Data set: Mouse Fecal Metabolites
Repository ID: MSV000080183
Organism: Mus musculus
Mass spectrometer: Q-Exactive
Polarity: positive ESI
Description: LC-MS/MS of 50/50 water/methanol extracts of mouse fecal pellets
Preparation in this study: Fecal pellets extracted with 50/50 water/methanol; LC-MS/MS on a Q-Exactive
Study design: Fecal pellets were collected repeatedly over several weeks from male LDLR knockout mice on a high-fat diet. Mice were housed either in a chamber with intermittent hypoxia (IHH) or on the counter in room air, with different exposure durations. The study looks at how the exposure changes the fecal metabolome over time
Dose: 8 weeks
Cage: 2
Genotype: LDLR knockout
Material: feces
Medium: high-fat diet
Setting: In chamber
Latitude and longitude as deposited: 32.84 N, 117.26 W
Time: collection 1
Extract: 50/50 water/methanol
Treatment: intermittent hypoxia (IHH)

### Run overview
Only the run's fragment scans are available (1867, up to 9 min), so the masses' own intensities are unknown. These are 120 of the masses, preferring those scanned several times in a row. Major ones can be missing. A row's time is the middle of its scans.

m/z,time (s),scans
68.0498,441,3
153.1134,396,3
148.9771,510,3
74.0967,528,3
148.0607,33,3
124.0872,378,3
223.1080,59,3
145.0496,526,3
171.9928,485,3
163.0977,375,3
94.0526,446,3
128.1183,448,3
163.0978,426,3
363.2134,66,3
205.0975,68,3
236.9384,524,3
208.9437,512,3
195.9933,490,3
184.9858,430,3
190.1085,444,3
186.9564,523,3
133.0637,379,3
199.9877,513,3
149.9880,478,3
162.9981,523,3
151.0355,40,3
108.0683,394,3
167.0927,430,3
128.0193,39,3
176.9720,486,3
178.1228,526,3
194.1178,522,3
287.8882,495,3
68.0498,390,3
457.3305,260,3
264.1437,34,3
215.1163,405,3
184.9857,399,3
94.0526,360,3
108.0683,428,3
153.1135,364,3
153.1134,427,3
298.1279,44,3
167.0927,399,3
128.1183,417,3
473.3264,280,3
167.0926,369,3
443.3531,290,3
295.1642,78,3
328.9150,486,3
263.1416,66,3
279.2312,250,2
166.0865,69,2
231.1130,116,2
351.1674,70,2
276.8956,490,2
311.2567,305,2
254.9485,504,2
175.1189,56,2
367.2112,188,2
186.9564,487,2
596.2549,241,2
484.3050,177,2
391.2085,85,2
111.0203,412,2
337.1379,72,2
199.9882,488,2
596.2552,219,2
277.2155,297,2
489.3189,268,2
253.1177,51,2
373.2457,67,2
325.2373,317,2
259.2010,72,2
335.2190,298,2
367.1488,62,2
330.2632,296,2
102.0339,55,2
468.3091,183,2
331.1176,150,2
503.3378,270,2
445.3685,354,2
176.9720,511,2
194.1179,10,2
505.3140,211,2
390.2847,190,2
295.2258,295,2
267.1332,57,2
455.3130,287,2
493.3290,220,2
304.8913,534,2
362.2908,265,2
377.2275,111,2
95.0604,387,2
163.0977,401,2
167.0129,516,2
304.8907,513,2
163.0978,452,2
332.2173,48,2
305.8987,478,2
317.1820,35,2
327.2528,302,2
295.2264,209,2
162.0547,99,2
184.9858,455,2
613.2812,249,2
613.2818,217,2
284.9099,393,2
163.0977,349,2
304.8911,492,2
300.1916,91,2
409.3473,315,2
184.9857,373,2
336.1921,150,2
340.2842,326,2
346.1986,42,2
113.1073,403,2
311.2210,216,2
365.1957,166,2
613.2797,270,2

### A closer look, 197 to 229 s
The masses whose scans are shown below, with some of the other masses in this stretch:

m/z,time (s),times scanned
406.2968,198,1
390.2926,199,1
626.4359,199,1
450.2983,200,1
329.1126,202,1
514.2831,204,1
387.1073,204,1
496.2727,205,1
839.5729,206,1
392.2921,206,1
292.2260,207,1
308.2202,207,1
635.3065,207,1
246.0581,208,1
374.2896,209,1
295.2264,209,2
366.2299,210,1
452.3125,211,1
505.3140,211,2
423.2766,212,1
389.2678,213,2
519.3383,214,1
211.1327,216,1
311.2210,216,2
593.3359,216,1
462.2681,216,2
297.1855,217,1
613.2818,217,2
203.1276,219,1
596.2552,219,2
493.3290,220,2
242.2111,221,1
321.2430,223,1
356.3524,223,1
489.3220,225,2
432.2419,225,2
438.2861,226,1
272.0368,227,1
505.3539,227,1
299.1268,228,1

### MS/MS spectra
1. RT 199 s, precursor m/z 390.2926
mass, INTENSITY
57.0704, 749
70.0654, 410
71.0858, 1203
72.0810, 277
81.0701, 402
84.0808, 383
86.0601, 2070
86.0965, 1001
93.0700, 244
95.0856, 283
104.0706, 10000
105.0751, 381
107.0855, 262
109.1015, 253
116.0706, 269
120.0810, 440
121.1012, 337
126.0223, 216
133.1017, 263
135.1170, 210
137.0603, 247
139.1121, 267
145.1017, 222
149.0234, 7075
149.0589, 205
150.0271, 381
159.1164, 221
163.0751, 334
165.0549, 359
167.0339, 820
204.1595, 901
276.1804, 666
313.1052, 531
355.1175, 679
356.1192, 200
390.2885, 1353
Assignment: Small ions: 104.0706 C4H10NO2+, 86.0965 C5H12N+, 86.0601 C4H8NO+, 71.0858 C5H11+, 57.0704 C4H9+. No confident formula. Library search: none.

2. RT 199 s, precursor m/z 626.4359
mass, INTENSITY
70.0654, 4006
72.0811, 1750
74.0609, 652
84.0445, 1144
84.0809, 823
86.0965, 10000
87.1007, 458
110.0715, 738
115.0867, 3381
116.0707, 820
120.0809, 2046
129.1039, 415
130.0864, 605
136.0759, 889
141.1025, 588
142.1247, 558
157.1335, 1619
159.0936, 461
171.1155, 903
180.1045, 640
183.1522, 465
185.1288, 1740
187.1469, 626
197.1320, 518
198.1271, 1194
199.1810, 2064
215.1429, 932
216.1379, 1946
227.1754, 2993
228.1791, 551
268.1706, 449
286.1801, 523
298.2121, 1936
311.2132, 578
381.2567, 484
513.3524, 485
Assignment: Small ions: 120.0809 C8H10N+, 116.0707 C5H10NO2+, 115.0867 C5H11N2O+, 86.0965 C5H12N+, 84.0809 C5H10N+, 84.0445 C4H6NO+, 74.0609 C3H8NO+, 72.0811 C4H10N+, 70.0654 C4H8N+. Often a marker: 120.0809 (phenylalanine immonium), 86.0965 (leucine or isoleucine immonium), 70.0654 (proline immonium); isomers are possible. Formula candidates: C33H60N3O8+ 0.11. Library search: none.

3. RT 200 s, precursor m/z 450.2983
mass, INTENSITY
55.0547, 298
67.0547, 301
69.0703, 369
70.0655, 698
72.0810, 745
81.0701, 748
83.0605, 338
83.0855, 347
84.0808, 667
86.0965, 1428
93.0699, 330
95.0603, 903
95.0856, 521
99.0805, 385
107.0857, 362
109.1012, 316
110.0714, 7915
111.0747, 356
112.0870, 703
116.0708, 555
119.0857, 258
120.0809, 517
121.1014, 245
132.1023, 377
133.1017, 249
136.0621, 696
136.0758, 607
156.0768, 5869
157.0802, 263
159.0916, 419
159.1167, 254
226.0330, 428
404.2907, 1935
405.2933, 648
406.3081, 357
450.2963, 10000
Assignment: Best ion formula, uncertain: C24H40N3O5+. Estimated probability 0.58.
Peak formulas, by exact mass:
  69.0703 C5H9+
  70.0655 C4H8N+
  72.0810 C4H10N+
  81.0701 C6H9+
  83.0605 C4H7N2+
  83.0855 C6H11+
  84.0808 C5H10N+
  86.0965 C5H12N+
  93.0699 C7H9+
  95.0603 C5H7N2+
  95.0856 C7H11+
  99.0805 C6H11O+
  107.0857 C8H11+
  110.0714 C5H8N3+
  112.0870 C5H10N3+
  116.0708 C5H10NO2+
  120.0809 C8H10N+
  132.1023 C6H14NO2+
  136.0758 C8H10NO+
  156.0768 C6H10N3O2+
  159.0916 C10H11N2+
  404.2907 C23H38N3O3+ (CH2O2 lost)
  406.3081 C23H40N3O3+ (CO2 lost)
  450.2963 precursor

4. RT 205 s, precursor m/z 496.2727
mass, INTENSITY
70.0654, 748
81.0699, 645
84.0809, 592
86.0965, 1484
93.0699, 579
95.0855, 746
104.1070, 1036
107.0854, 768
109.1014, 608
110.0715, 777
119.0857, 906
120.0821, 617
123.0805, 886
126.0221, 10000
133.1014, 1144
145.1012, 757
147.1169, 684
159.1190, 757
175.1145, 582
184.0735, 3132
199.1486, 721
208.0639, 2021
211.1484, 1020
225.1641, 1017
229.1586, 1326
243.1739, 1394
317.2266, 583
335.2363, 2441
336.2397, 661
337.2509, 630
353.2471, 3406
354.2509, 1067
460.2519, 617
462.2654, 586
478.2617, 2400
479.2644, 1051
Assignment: C26H41NO6S, [M+H]+, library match (level 2). SMILES CC(CCC(=O)NCCS(=O)(=O)O)C1CCC2C3C=CC4CC(=O)CCC4(C)C3CC(O)C12C A positional isomer or stereoisomer could give the same spectrum.
Peak formulas, by exact mass:
  70.0654 C4H8N+
  81.0699 C6H9+
  86.0965 C5H12N+
  93.0699 C7H9+
  95.0855 C7H11+
  107.0854 C8H11+
  109.1014 C8H13+
  119.0857 C9H11+
  123.0805 C8H11O+
  126.0221 C2H8NO3S+
  133.1014 C10H13+
  145.1012 C11H13+
  147.1169 C11H15+
  159.1190 C9H19S+
  175.1145 C9H19OS+
  199.1486 C15H19+
  208.0639 C7H14NO4S+
  211.1484 C16H19+
  225.1641 C17H21+
  229.1586 C16H21O+
  243.1739 C17H23O+
  317.2266 C24H29+
  335.2363 C24H31O+
  353.2471 C24H33O2+
  460.2519 C26H38NO4S+ (2 H2O lost)
  478.2617 C26H40NO5S+ (H2O lost)

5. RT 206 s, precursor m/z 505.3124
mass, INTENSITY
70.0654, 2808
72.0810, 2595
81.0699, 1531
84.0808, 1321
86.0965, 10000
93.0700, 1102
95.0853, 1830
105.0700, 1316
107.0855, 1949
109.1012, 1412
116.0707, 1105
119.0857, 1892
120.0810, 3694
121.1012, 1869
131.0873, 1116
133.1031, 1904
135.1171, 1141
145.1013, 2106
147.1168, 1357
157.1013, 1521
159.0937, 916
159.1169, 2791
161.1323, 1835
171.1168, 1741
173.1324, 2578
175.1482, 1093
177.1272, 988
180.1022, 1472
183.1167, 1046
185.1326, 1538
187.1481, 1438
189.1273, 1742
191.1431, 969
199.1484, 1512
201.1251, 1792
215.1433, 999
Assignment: Level 4: C28H39F3N4O | [M+H]+.
Peak formulas, by exact mass:
  70.0654 C4H8N+
  72.0810 C4H10N+
  81.0699 C6H9+
  84.0808 C5H10N+
  86.0965 C5H12N+
  95.0853 C7H11+
  109.1012 C8H13+
  131.0873 C7H12FO+
  133.1031 C7H14FO+
  159.0937 C7H12FN2O+
  177.1272 C12H17O+
  189.1273 C13H17O+
  191.1431 C13H19O+
  215.1433 C15H19O+

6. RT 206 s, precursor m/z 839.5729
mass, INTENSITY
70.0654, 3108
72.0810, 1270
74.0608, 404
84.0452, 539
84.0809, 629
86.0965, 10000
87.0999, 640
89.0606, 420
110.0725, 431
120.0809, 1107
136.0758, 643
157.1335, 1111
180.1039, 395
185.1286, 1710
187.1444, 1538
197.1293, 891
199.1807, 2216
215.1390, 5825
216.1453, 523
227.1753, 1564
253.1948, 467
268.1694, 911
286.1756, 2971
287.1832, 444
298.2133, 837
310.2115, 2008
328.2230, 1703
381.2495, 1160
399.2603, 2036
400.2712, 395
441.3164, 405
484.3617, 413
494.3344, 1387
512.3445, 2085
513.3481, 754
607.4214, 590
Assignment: Small ions: 120.0809 C8H10N+, 86.0965 C5H12N+, 84.0809 C5H10N+, 84.0452 C4H6NO+, 72.0810 C4H10N+, 70.0654 C4H8N+. Often a marker: 86.0965 (leucine or isoleucine immonium), 70.0654 (proline immonium); isomers are possible. No confident formula. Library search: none.

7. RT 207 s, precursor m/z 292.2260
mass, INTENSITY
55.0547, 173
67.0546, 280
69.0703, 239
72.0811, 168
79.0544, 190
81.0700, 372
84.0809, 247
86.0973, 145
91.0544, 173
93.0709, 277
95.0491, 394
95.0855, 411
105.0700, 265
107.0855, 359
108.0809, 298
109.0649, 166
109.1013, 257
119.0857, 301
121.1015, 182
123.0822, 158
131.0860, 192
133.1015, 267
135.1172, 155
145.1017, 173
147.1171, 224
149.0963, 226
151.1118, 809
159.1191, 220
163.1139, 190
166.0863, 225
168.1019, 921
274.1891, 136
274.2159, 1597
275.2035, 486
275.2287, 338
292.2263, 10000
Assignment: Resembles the [M+H-2H2O]+ spectrum of FA 18:2;O3 (m/z 293.2111); the precursor differs by +HN -O. Ion formula C18H30NO2+. Treat the relationship as a lead only.
Peak formulas, by exact mass:
  55.0547 C4H7+
  67.0546 C5H7+
  69.0703 C5H9+
  79.0544 C6H7+
  81.0700 C6H9+
  91.0544 C7H7+
  93.0709 C7H9+
  95.0491 C6H7O+
  95.0855 C7H11+
  105.0700 C8H9+
  107.0855 C8H11+
  108.0809 C7H10N+
  109.0649 C7H9O+
  109.1013 C8H13+
  119.0857 C9H11+
  121.1015 C9H13+
  131.0860 C10H11+
  133.1015 C10H13+
  135.1172 C10H15+
  145.1017 C11H13+
  147.1171 C11H15+
  149.0963 C10H13O+
  151.1118 C10H15O+
  274.2159 C18H28NO+ (H2O lost)
  292.2263 precursor

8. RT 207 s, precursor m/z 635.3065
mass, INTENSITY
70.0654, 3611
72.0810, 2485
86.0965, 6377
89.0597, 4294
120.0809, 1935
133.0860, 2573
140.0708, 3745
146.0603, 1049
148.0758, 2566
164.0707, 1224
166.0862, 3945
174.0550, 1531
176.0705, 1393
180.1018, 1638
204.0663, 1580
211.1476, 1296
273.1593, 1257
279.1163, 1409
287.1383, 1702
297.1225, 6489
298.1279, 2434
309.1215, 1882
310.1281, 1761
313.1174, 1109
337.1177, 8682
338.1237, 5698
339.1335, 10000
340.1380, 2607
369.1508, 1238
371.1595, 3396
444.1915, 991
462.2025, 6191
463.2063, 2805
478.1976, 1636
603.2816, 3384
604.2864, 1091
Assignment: Likely formula C34H42N4O8 ([M+H]+, ion C34H43N4O8+). Estimated probability 0.91. Likely class: Tetrapyrroles and derivatives.
Peak formulas, by exact mass:
  70.0654 C4H8N+
  72.0810 C4H10N+
  86.0965 C5H12N+
  120.0809 C8H10N+
  140.0708 C7H10NO2+
  146.0603 C9H8NO+
  148.0758 C9H10NO+
  164.0707 C9H10NO2+
  166.0862 C9H12NO2+
  174.0550 C10H8NO2+
  176.0705 C10H10NO2+
  180.1018 C10H14NO2+
  204.0663 C11H10NO3+
  211.1476 C16H19+
  273.1593 C16H21N2O2+
  287.1383 C16H19N2O3+
  297.1225 C17H17N2O3+
  310.1281 C15H20NO6+
  338.1237 C16H20NO7+
  339.1335 C19H19N2O4+
  369.1508 C25H21O3+
  444.1915 C26H26N3O4+
  603.2816 C33H39N4O7+ (CH4O lost)
Chance of each structure for C34H42N4O8 [M+H]+:
  CCC1=C(C)C(Cc2[nH]c(C3c4[nH]c(CC5NC(=O)C(C)=C5CCO)c(C)c4C(=O)C3C(=O)OC)c(CCC(=O)O)c2C)NC1=O (in silico) (0.12)
  other (0.88)

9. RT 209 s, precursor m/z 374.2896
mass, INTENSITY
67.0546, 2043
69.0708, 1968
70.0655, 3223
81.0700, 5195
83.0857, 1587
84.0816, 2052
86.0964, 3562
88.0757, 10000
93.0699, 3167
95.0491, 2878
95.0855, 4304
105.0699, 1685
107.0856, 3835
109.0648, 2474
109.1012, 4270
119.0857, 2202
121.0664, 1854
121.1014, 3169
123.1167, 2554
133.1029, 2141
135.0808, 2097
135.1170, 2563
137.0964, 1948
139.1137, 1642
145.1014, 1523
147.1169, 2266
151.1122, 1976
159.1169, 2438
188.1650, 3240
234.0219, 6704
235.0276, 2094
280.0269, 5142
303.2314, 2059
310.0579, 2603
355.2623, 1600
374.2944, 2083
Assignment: Best ion formula, uncertain: C20H40NO5+. This ion alone may not settle the call. Estimated probability 0.52.
Peak formulas, by exact mass:
  67.0546 C5H7+
  69.0708 C5H9+
  81.0700 C6H9+
  83.0857 C6H11+
  93.0699 C7H9+
  95.0491 C6H7O+
  95.0855 C7H11+
  105.0699 C8H9+
  107.0856 C8H11+
  109.0648 C7H9O+
  109.1012 C8H13+
  119.0857 C9H11+
  121.0664 C8H9O+
  121.1014 C9H13+
  123.1167 C9H15+
  135.0808 C9H11O+
  135.1170 C10H15+
  137.0964 C9H13O+
  145.1014 C11H13+
  147.1169 C11H15+
  151.1122 C10H15O+
  159.1169 C12H15+
  188.1650 C10H22NO2+
  303.2314 C20H31O2+
  374.2944 precursor

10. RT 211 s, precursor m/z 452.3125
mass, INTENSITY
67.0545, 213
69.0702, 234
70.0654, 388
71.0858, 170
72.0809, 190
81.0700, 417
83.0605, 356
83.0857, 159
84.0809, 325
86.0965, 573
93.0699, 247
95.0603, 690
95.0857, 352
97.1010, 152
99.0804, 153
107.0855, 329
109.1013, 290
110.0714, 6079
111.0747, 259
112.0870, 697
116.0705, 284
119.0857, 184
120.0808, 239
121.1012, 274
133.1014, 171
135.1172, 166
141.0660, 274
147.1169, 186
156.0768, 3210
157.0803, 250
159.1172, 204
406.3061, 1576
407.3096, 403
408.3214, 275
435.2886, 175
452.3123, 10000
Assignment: Likely formula C24H41N3O5 ([M+H]+, ion C24H42N3O5+). Estimated probability 0.90. Likely class: Carboxylic acids and derivatives.
Peak formulas, by exact mass:
  70.0654 C4H8N+
  81.0700 C6H9+
  83.0605 C4H7N2+
  84.0809 C5H10N+
  86.0965 C5H12N+
  93.0699 C7H9+
  95.0603 C5H7N2+
  95.0857 C7H11+
  107.0855 C8H11+
  109.1013 C8H13+
  110.0714 C5H8N3+
  112.0870 C5H10N3+
  116.0705 C5H10NO2+
  121.1012 C9H13+
  141.0660 C6H9N2O2+
  156.0768 C6H10N3O2+
  406.3061 C23H40N3O3+ (CH2O2 lost)
  408.3214 C23H42N3O3+ (CO2 lost)
  452.3123 precursor
Chance of each structure for C24H41N3O5 [M+H]+:
  O=C(O)CCCCCCCCCCCCCCCCC(=O)NC(Cc1cnc[nH]1)C(=O)O (in silico) (0.12)
  O=C(CCCCCCCC1OC1CCCCCCCCO)NC(Cc1cnc[nH]1)C(=O)O (in silico) (0.04)
  other (0.84)

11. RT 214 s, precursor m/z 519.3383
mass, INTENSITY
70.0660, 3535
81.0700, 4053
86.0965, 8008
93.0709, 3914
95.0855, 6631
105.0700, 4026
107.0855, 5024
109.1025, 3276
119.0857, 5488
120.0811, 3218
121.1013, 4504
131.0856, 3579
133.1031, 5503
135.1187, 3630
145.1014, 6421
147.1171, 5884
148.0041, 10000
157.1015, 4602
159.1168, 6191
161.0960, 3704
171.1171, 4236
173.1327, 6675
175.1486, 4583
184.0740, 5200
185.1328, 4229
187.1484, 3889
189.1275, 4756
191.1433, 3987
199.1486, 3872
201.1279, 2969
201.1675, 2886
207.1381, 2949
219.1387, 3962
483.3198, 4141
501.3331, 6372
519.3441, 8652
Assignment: Mass differences fit 2 H2O to 483.3198. Small ions: 157.1015 C12H13+, 147.1171 C11H15+, 145.1014 C11H13+, 131.0856 C10H11+, 121.1013 C9H13+, 120.0811 C8H10N+, 119.0857 C9H11+, 109.1025 C8H13+, 105.0700 C8H9+, 93.0709 C7H9+, 86.0965 C5H12N+, 81.0700 C6H9+, 70.0660 C4H8N+. Often a marker: 120.0811 (phenylalanine immonium), 70.0660 (proline immonium); isomers are possible. No confident formula. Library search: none.

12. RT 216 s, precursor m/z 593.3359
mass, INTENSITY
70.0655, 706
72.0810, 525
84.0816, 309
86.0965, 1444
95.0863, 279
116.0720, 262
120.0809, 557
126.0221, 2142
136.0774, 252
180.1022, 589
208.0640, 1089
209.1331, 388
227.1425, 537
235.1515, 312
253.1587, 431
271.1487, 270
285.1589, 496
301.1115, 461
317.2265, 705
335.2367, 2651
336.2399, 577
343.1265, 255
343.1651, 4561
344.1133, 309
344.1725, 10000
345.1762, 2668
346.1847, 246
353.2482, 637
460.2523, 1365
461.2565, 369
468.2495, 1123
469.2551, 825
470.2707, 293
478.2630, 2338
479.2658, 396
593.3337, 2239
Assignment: Likely formula C33H44N4O6 ([M+H]+, ion C33H45N4O6+). Estimated probability 0.92. Likely class: Tetrapyrroles and derivatives.
Peak formulas, by exact mass:
  70.0655 C4H8N+
  72.0810 C4H10N+
  86.0965 C5H12N+
  120.0809 C8H10N+
  180.1022 C10H14NO2+
  227.1425 C16H19O+
  253.1587 C18H21O+
  285.1589 C17H21N2O2+
  317.2265 C24H29+
  335.2367 C24H31O+
  343.1651 C19H23N2O4+
  353.2482 C24H33O2+
  469.2551 C28H37O6+
  593.3337 precursor
Chance of each structure for C33H44N4O6 [M+H]+:
  Urobilinogen, CCC1=C(C)C(Cc2[nH]c(Cc3[nH]c(CC4NC(=O)C(C)=C4CC)c(C)c3CCC(=O)O)c(CCC(=O)O)c2C)NC1=O (0.39)
  CCC1=C(C)C(Cc2[nH]c(Cc3[nH]c(CC4NC(=O)C(CC)=C4C)c(C)c3CCC(=O)O)c(CCC(=O)O)c2C)NC1=O (0.07)
  CCC=C(C)C(CC1=NC(=Cc2[nH]c(CC3NC(=O)C(C)=C3CC)c(C)c2CCC(=O)O)C(CCC(=O)O)=C1C)NC=O (0.04)
  other (0.50)

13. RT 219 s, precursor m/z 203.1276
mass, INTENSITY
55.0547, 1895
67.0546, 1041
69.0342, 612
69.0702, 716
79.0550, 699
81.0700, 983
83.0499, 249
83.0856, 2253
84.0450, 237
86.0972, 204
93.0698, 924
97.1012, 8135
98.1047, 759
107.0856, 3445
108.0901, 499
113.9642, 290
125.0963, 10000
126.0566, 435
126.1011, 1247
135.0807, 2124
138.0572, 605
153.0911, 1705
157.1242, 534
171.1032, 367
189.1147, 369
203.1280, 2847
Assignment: Ion formula C10H19O4+; adduct and structure open. Estimated probability 1.00.
Peak formulas, by exact mass:
  55.0547 C4H7+
  67.0546 C5H7+
  69.0342 C4H5O+
  69.0702 C5H9+
  79.0550 C6H7+
  81.0700 C6H9+
  83.0856 C6H11+
  93.0698 C7H9+
  97.1012 C7H13+
  107.0856 C8H11+
  125.0963 C8H13O+ (C2H6O3 lost)
  135.0807 C9H11O+
  153.0911 C9H13O2+
  203.1280 precursor

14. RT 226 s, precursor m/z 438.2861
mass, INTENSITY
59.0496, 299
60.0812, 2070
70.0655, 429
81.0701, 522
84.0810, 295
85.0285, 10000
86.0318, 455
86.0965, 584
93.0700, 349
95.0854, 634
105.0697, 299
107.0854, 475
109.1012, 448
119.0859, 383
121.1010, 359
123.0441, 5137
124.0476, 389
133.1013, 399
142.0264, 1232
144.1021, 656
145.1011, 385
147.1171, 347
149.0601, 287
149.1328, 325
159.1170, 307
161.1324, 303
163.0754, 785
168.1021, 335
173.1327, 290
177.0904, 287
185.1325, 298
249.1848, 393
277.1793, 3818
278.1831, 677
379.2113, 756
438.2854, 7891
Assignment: Lipid: CAR 17:4;O2 (C24H39NO6, [M+H]+). The places of the oxygens and of any double bond are not determined.
Peak formulas, by exact mass:
  60.0812 C3H10N+
  70.0655 C4H8N+
  81.0701 C6H9+
  85.0285 C4H5O2+
  86.0965 C5H12N+
  95.0854 C7H11+
  107.0854 C8H11+
  109.1012 C8H13+
  123.0441 C7H7O2+
  144.1021 C7H14NO2+
  163.0754 C10H11O2+
  277.1793 C17H25O3+
  379.2113 C21H31O6+ (C3H9N lost)
  438.2854 precursor

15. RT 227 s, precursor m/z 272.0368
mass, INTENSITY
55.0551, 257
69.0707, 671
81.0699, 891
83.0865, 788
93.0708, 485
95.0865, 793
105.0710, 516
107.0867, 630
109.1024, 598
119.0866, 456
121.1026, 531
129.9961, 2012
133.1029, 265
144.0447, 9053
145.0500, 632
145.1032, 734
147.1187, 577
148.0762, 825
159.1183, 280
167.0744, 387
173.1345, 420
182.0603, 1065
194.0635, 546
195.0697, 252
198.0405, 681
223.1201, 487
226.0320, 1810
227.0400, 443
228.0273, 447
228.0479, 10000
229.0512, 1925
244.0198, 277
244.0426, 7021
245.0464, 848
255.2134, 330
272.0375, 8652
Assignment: Likely formula C14H9NO3S ([M+H]+, ion C14H10NO3S+). Estimated probability 0.87.
Peak formulas, by exact mass:
  129.9961 C4H4NO2S+
  144.0447 C9H6NO+
  182.0603 C12H8NO+ (C2H2O2S lost)
  226.0320 C13H8NOS+ (CH2O2 lost)
  228.0479 C13H10NOS+ (CO2 lost)
  244.0426 C13H10NO2S+ (CO lost)
  272.0375 precursor
Chance of each structure for C14H9NO3S [M+H]+:
  O=C(O)c1cc(-c2cccs2)nc2ccc(O)cc12 (in silico) (0.05)
  5-(6-hydroxyquinolin-2-yl)thiophene-2-carboxylic acid, O=C(O)c1ccc(-c2ccc3cc(O)ccc3n2)s1 (0.05)
  other (0.90)

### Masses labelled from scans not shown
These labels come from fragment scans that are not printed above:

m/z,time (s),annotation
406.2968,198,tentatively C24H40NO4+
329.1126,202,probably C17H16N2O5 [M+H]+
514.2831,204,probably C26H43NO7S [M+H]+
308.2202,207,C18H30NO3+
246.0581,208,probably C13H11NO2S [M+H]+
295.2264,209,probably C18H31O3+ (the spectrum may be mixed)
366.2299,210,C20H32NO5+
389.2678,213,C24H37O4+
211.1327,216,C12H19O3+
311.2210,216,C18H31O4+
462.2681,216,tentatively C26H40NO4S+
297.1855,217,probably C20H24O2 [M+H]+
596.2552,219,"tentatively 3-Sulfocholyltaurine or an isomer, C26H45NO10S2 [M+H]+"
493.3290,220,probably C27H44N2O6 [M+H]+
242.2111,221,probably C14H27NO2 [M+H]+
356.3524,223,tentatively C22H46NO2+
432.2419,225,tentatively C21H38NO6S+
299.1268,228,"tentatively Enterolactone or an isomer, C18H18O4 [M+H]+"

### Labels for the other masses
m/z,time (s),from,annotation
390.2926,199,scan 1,not assigned
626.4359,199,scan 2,not assigned
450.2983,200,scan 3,tentatively C24H40N3O5+
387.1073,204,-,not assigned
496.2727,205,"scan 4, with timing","putatively CC(CCC(=O)NCCS(=O)(=O)O)C1CCC2C3C=CC4CC(=O)CCC4(C)C3CC(O)C12C, C26H41NO6S [M+H]+, though it may just be [M+H-H2O]+ of the molecule that gives 514.2831 (C26H43NO7S)"
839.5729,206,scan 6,not assigned
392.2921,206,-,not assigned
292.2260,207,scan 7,C18H30NO2+
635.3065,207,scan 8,probably C34H42N4O8 [M+H]+
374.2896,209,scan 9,tentatively C20H40NO5+
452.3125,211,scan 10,probably C24H41N3O5 [M+H]+
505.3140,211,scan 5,probably C28H39F3N4O [M+H]+
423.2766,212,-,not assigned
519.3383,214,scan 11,not assigned
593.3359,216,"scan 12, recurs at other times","probably C33H44N4O6 [M+H]+ (perhaps background, or a peak's tail)"
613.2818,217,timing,probably [M+NH4]+ of the molecule that gives 596.2552 (tentatively 3-Sulfocholyltaurine or an isomer)
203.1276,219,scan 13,C10H19O4+
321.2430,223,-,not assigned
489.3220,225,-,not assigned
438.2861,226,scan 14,"CAR 17:4;O2, C24H39NO6 [M+H]+"
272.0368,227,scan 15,probably C14H9NO3S [M+H]+
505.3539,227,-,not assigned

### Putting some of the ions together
- At 219 s, 2 masses probably come from one molecule, tentatively 3-Sulfocholyltaurine or an isomer (C26H45NO10S2): 596.2552 [M+H]+ and 613.2818 [M+NH4]+.